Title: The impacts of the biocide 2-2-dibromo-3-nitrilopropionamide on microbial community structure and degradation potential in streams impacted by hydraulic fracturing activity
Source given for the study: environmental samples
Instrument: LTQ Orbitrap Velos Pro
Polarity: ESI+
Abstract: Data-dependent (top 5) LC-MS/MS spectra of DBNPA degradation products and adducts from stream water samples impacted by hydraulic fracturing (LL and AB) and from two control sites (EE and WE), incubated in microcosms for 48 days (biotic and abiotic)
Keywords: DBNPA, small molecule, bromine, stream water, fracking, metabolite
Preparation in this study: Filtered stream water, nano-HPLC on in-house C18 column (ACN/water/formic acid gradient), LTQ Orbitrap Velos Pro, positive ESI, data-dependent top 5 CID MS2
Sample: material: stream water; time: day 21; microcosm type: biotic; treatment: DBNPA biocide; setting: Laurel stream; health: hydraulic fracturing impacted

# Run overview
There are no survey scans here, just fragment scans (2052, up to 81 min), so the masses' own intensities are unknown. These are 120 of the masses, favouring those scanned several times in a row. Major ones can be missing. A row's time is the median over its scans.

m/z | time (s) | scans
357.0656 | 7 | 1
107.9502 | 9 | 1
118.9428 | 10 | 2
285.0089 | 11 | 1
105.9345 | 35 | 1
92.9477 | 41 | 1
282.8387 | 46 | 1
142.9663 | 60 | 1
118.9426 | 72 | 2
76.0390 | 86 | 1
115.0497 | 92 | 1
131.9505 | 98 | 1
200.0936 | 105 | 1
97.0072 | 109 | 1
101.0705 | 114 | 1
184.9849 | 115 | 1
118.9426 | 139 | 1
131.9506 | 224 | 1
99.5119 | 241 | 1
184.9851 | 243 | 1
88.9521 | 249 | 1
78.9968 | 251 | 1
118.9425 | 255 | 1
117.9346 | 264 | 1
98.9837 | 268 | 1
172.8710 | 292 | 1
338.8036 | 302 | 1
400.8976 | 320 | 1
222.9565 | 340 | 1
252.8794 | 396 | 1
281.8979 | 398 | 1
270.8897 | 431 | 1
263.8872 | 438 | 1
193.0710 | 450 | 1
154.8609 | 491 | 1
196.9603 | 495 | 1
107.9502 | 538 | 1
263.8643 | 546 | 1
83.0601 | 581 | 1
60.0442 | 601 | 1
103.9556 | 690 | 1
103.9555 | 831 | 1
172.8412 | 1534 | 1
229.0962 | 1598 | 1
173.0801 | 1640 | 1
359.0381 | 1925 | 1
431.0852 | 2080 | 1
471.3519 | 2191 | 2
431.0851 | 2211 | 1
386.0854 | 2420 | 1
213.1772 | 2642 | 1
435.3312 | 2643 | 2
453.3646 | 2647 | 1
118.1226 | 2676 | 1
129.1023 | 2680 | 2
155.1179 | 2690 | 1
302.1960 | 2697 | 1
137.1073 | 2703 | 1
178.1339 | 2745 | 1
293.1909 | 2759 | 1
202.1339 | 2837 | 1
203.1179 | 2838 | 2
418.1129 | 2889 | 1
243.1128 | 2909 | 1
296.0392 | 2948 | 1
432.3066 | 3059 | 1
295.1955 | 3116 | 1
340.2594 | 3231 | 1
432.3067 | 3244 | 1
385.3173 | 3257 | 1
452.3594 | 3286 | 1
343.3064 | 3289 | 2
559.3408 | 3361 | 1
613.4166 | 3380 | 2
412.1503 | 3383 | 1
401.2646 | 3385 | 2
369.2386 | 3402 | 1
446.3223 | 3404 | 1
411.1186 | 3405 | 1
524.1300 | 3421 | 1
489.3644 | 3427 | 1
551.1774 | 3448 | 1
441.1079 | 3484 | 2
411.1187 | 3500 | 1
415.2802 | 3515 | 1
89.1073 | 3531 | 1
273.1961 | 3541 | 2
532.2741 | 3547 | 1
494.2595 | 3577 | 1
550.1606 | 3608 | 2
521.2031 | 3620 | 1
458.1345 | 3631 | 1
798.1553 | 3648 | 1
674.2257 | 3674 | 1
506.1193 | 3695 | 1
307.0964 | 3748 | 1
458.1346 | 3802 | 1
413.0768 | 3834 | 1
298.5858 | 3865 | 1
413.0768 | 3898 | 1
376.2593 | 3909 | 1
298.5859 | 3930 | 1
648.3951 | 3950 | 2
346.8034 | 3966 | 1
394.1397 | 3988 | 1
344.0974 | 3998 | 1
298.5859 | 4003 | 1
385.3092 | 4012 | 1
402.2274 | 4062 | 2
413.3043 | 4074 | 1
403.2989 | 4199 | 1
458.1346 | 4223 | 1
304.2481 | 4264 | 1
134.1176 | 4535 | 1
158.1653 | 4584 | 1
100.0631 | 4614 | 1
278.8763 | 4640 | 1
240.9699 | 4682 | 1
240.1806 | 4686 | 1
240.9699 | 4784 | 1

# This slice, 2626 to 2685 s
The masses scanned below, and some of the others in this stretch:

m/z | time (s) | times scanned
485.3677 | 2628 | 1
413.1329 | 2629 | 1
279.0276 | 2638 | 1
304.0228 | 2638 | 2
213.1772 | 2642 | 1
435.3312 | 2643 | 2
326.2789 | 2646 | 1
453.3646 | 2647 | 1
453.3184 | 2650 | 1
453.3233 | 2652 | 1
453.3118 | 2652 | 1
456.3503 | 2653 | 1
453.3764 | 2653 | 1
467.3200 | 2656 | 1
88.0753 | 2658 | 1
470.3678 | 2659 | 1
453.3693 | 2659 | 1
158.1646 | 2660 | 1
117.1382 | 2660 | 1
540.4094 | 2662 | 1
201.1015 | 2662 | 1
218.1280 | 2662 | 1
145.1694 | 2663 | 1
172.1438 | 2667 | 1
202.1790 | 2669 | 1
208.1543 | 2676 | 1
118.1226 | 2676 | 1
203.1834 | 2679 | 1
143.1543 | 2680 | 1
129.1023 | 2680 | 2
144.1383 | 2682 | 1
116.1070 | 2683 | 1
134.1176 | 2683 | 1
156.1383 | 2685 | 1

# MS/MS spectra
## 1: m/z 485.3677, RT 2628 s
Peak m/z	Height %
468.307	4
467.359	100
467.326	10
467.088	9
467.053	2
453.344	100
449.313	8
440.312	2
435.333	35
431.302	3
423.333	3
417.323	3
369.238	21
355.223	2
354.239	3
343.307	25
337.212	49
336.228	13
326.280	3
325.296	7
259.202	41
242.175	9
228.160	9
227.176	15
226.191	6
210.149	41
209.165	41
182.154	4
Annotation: Likely formula C25H48N4O5 ([M+H]+, ion C25H49N4O5+). Confidence 0.97.
Peak formulas, by exact mass:
  m/z 182.154 C11H20NO+
  m/z 209.165 C12H21N2O+
  m/z 210.149 C12H20NO2+
  m/z 226.191 C12H24N3O+
  m/z 227.176 C12H23N2O2+
  m/z 228.160 C12H22NO3+
  m/z 242.175 C13H24NO3+
  m/z 259.202 C13H27N2O3+
  m/z 325.296 C18H37N4O+
  m/z 336.228 C20H32O4+•
  m/z 343.307 C18H39N4O2+
  m/z 369.238 C19H33N2O5+
  m/z 435.333 C24H43N4O3+
  m/z 453.344 C24H45N4O4+
  m/z 467.359 C25H47N4O4+

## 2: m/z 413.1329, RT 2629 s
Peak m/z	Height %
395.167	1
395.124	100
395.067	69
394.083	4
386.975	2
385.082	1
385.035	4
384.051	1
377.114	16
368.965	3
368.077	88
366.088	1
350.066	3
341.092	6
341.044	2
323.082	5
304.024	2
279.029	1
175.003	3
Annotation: Losses from the precursor: H2O to 395.124, 2 H2O to 377.114, C2H7N to 368.077.

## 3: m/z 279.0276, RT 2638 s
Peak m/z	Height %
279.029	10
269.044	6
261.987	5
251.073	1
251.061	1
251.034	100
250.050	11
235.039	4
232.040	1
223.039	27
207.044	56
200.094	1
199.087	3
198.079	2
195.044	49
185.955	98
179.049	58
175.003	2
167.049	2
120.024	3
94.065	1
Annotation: Likely formula C16H6O5 ([M+H]+, ion C16H7O5+). Confidence 0.75.
Possible structures for C16H6O5 [M+H]+ (probability):
  naphtho[3,2-e][2]benzofuran-1,3,6,11-tetrone, O=c1oc(=O)c2c1ccc1c(=O)c3ccccc3c(=O)c12 (0.05)
  naphtho[2,3-f][2]benzofuran-1,3,5,10-tetrone, O=c1oc(=O)c2cc3c(=O)c4ccccc4c(=O)c3cc12 (0.05)
  something else (0.90)
Peak formulas, by exact mass:
  m/z 179.049 C13H7O+
  m/z 195.044 C13H7O2+
  m/z 279.029 precursor

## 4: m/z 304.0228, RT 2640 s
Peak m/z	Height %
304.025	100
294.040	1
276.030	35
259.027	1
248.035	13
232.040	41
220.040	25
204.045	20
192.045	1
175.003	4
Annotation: Likely metal adduct ion. Confidence 0.57.

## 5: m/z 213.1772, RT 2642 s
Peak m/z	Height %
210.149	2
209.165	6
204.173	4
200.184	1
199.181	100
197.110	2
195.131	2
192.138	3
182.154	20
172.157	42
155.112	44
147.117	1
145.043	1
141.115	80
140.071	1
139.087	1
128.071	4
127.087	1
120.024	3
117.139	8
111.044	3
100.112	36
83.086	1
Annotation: No confident match or formula.

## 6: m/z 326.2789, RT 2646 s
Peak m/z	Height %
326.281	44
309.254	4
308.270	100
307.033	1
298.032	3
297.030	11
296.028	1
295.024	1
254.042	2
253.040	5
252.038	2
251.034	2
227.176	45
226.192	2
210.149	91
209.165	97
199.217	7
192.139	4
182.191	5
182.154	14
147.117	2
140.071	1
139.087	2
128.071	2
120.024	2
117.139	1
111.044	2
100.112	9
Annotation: Ion formula C18H36N3O2+; adduct and structure open. Confidence 0.99.
Possible structures for C18H35N3O2 [M+H]+ (probability):
  O=C1CCCCC(=O)NCCCCCCNCCCCCCN1 (in silico) (0.14)
  something else (0.86)
Peak formulas, by exact mass:
  m/z 100.112 C6H14N+
  m/z 182.154 C11H20NO+
  m/z 182.191 C12H24N+
  m/z 199.217 C12H27N2+
  m/z 209.165 C12H21N2O+
  m/z 210.149 C12H20NO2+
  m/z 227.176 C12H23N2O2+
  m/z 308.270 C18H34N3O+
  m/z 309.254 C18H33N2O2+
  m/z 326.281 precursor

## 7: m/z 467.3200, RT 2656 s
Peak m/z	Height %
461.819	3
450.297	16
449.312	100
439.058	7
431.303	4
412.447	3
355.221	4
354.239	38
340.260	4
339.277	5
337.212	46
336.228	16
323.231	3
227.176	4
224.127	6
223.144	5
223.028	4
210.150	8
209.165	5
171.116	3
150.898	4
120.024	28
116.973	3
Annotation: Ion formula C24H43N4O5+; adduct and structure open. Confidence 0.99.
Peak formulas, by exact mass:
  m/z 209.165 C12H21N2O+
  m/z 210.150 C12H20NO2+
  m/z 223.144 C12H19N2O2+
  m/z 224.127 C12H18NO3+
  m/z 227.176 C12H23N2O2+
  m/z 336.228 C18H30N3O3+
  m/z 337.212 C18H29N2O4+
  m/z 340.260 C18H34N3O3+
  m/z 354.239 C18H32N3O4+
  m/z 355.221 C18H31N2O5+
  m/z 449.312 C24H41N4O4+
  m/z 450.297 C24H40N3O5+

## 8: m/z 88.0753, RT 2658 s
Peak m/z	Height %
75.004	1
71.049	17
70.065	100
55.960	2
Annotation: Likely formula C4H9NO ([M+H]+, ion C4H10NO+). Confidence 0.91.
Possible structures for C4H9NO [M+H]+ (probability):
  3-aminobut-3-en-2-ol, C=C(N)C(C)O (0.18)
  2-methylazetidin-2-ol, CC1(O)CCN1 (0.15)
  3-methylazetidin-2-ol, CC1CNC1O (0.06)
  something else (0.61)
Peak formulas, by exact mass:
  m/z 70.065 C4H8N+
  m/z 71.049 C4H7O+

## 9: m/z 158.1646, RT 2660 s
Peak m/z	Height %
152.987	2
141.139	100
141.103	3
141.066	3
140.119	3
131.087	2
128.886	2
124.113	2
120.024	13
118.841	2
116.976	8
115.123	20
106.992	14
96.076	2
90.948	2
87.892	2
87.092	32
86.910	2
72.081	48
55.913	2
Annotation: Likely formula C8H19N3 ([M+H]+, ion C8H20N3+). Confidence 0.93.
Possible structures for C8H19N3 [M+H]+ (probability):
  1,4,7-Triazacycloundecane, C1CCNCCNCCNC1 (0.09)
  N=CCCCNCCCCN (in silico) (0.05)
  something else (0.86)
Peak formulas, by exact mass:
  m/z 72.081 C4H10N+
  m/z 87.092 C4H11N2+
  m/z 115.123 C6H15N2+
  m/z 141.139 C8H17N2+

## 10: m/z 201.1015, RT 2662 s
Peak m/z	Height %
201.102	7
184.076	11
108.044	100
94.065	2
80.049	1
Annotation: Tentatively 4,4`-Oxydianiline, Nc1ccc(Oc2ccc(N)cc2)cc1 or a related isomer (C12H12N2O, [M+H]+). Confidence 0.63. Class: Benzene and substituted derivatives.
Possible structures for C12H12N2O [M+H]+ (probability):
  4,4`-Oxydianiline, Nc1ccc(Oc2ccc(N)cc2)cc1 (0.30)
  something else (0.70)
Peak formulas, by exact mass:
  m/z 108.044 C6H6NO+
  m/z 184.076 C12H10NO+
  m/z 201.102 precursor

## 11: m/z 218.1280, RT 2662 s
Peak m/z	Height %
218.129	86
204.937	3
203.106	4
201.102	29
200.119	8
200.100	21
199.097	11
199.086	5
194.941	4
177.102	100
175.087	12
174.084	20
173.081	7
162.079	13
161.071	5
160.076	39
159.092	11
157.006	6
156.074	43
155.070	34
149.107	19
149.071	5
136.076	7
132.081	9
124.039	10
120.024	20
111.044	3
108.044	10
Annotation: Ion formula C12H16N3O+; adduct and structure open. Confidence 1.00.
Peak formulas, by exact mass:
  m/z 108.044 C6H6NO+
  m/z 132.081 C9H10N+
  m/z 136.076 C8H10NO+
  m/z 149.071 C8H9N2O+
  m/z 149.107 C9H13N2+
  m/z 159.092 C10H11N2+
  m/z 160.076 C10H10NO+
  m/z 161.071 C9H9N2O+
  m/z 162.079 C9H10N2O+•
  m/z 175.087 C10H11N2O+
  m/z 177.102 C10H13N2O+
  m/z 200.119 C12H14N3+
  m/z 201.102 C12H13N2O+
  m/z 218.129 precursor

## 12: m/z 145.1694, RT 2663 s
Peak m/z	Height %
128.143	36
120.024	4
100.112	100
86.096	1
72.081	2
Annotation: Likely formula C8H20N2 ([M+H]+, ion C8H21N2+). Confidence 0.99.
Peak formulas, by exact mass:
  m/z 100.112 C6H14N+
  m/z 128.143 C8H18N+

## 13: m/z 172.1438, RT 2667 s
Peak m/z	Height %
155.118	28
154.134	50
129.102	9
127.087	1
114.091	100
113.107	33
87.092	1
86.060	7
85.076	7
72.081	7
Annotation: Likely formula C8H17N3O ([M+H]+, ion C8H18N3O+). Confidence 0.89.
Peak formulas, by exact mass:
  m/z 72.081 C4H10N+
  m/z 85.076 C4H9N2+
  m/z 86.060 C4H8NO+
  m/z 113.107 C6H13N2+
  m/z 114.091 C6H12NO+
  m/z 129.102 C6H13N2O+
  m/z 154.134 C8H16N3+
  m/z 155.118 C8H15N2O+

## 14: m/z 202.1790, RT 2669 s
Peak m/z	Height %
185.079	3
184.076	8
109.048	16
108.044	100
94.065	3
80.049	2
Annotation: Tentative composition C11H24NO2+.

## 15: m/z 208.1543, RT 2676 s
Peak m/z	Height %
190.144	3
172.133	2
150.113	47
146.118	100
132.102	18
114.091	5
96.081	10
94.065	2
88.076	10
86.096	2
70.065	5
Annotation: Ion formula C9H22NO4+; adduct and structure open. Confidence 0.99.
Peak formulas, by exact mass:
  m/z 70.065 C4H8N+
  m/z 88.076 C4H10NO+
  m/z 96.081 C6H10N+
  m/z 114.091 C6H12NO+
  m/z 132.102 C6H14NO2+
  m/z 146.118 C7H16NO2+
  m/z 150.113 C6H16NO3+

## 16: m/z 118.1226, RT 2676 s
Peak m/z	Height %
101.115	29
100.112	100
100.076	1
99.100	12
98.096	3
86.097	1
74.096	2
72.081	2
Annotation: Tentatively N,N-Diethylethanolamine, CCN(CC)CCO or a related isomer (C6H15NO, [M+H]+). Confidence 0.55.
Possible structures for C6H15NO [M+H]+ (probability):
  N,N-Diethylethanolamine, CCN(CC)CCO (0.29)
  something else (0.71)
Peak formulas, by exact mass:
  m/z 100.112 C6H14N+

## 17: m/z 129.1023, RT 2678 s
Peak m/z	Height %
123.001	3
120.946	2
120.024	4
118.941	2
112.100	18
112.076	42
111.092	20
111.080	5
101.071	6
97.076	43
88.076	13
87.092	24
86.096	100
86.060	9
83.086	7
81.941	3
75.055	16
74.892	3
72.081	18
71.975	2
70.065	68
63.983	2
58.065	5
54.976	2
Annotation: Ion formula C6H13N2O+; adduct and structure open. Confidence 1.00.
Peak formulas, by exact mass:
  m/z 58.065 C3H8N+
  m/z 70.065 C4H8N+
  m/z 72.081 C4H10N+
  m/z 75.055 C2H7N2O+
  m/z 86.060 C4H8NO+
  m/z 86.096 C5H12N+
  m/z 87.092 C4H11N2+
  m/z 88.076 C4H10NO+
  m/z 97.076 C5H9N2+
  m/z 101.071 C4H9N2O+
  m/z 111.092 C6H11N2+
  m/z 112.076 C6H10NO+

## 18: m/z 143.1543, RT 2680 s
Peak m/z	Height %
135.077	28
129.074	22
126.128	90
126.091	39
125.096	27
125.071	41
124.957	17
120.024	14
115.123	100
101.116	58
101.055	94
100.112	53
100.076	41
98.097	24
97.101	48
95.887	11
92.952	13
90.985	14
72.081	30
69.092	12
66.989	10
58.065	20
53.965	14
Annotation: Likely formula C8H18N2 ([M+H]+, ion C8H19N2+). Some main peaks are unassigned, so the spectrum may be mixed.

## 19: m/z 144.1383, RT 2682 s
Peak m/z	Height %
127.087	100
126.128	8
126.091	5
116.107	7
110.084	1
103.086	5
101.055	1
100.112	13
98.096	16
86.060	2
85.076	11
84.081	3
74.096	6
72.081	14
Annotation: Likely formula C8H17NO ([M+H]+, ion C8H18NO+). Some main peaks are unassigned, so the spectrum may be mixed.

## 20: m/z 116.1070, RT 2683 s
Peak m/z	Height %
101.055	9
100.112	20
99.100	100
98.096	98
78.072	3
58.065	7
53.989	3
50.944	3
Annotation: Ion formula C6H14NO+; adduct and structure open.

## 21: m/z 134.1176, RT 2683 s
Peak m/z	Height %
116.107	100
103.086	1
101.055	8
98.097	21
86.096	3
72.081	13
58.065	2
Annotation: Likely formula C6H15NO2 ([M+H]+, ion C6H16NO2+). Confidence 0.94. Class: Organonitrogen compounds.
Peak formulas, by exact mass:
  m/z 72.081 C4H10N+
  m/z 98.097 C6H12N+
  m/z 116.107 C6H14NO+

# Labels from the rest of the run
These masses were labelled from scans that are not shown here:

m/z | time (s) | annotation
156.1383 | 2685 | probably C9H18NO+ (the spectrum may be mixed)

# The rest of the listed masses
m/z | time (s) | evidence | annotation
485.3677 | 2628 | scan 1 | probably C25H48N4O5 [M+H]+
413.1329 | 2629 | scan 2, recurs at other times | unknown (perhaps background, or a peak's tail)
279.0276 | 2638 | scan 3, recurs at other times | probably C16H6O5 [M+H]+ (perhaps background, or a peak's tail)
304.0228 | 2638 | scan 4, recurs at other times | probably a metal adduct ion (perhaps background, or a peak's tail)
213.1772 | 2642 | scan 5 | unknown
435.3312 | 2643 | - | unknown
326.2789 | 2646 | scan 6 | C18H36N3O2+
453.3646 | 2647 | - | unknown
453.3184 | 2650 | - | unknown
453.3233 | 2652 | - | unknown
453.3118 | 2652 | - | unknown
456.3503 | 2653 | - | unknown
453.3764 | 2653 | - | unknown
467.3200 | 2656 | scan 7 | C24H43N4O5+
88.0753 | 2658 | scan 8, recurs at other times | probably C4H9NO [M+H]+ (perhaps background, or a peak's tail)
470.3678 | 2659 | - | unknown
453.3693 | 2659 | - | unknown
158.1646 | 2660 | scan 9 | probably C8H19N3 [M+H]+
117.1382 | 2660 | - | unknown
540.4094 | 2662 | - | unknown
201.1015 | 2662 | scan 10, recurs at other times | tentatively 4,4`-Oxydianiline or an isomer, C12H12N2O [M+H]+, usually a lab contaminant (perhaps background, or a peak's tail)
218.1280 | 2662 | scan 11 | C12H16N3O+
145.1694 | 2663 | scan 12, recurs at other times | probably C8H20N2 [M+H]+ (perhaps background, or a peak's tail)
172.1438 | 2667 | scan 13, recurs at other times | probably C8H17N3O [M+H]+ (perhaps background, or a peak's tail)
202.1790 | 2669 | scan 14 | tentatively C11H24NO2+
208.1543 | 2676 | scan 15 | C9H22NO4+
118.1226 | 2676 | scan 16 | tentatively N,N-Diethylethanolamine or an isomer, C6H15NO [M+H]+, usually a lab contaminant
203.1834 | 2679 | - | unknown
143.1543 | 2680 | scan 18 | probably C8H18N2 [M+H]+ (the spectrum may be mixed)
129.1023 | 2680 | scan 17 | C6H13N2O+
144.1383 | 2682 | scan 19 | probably C8H17NO [M+H]+ (the spectrum may be mixed)
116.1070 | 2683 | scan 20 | probably C6H14NO+
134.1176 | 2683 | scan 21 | probably C6H15NO2 [M+H]+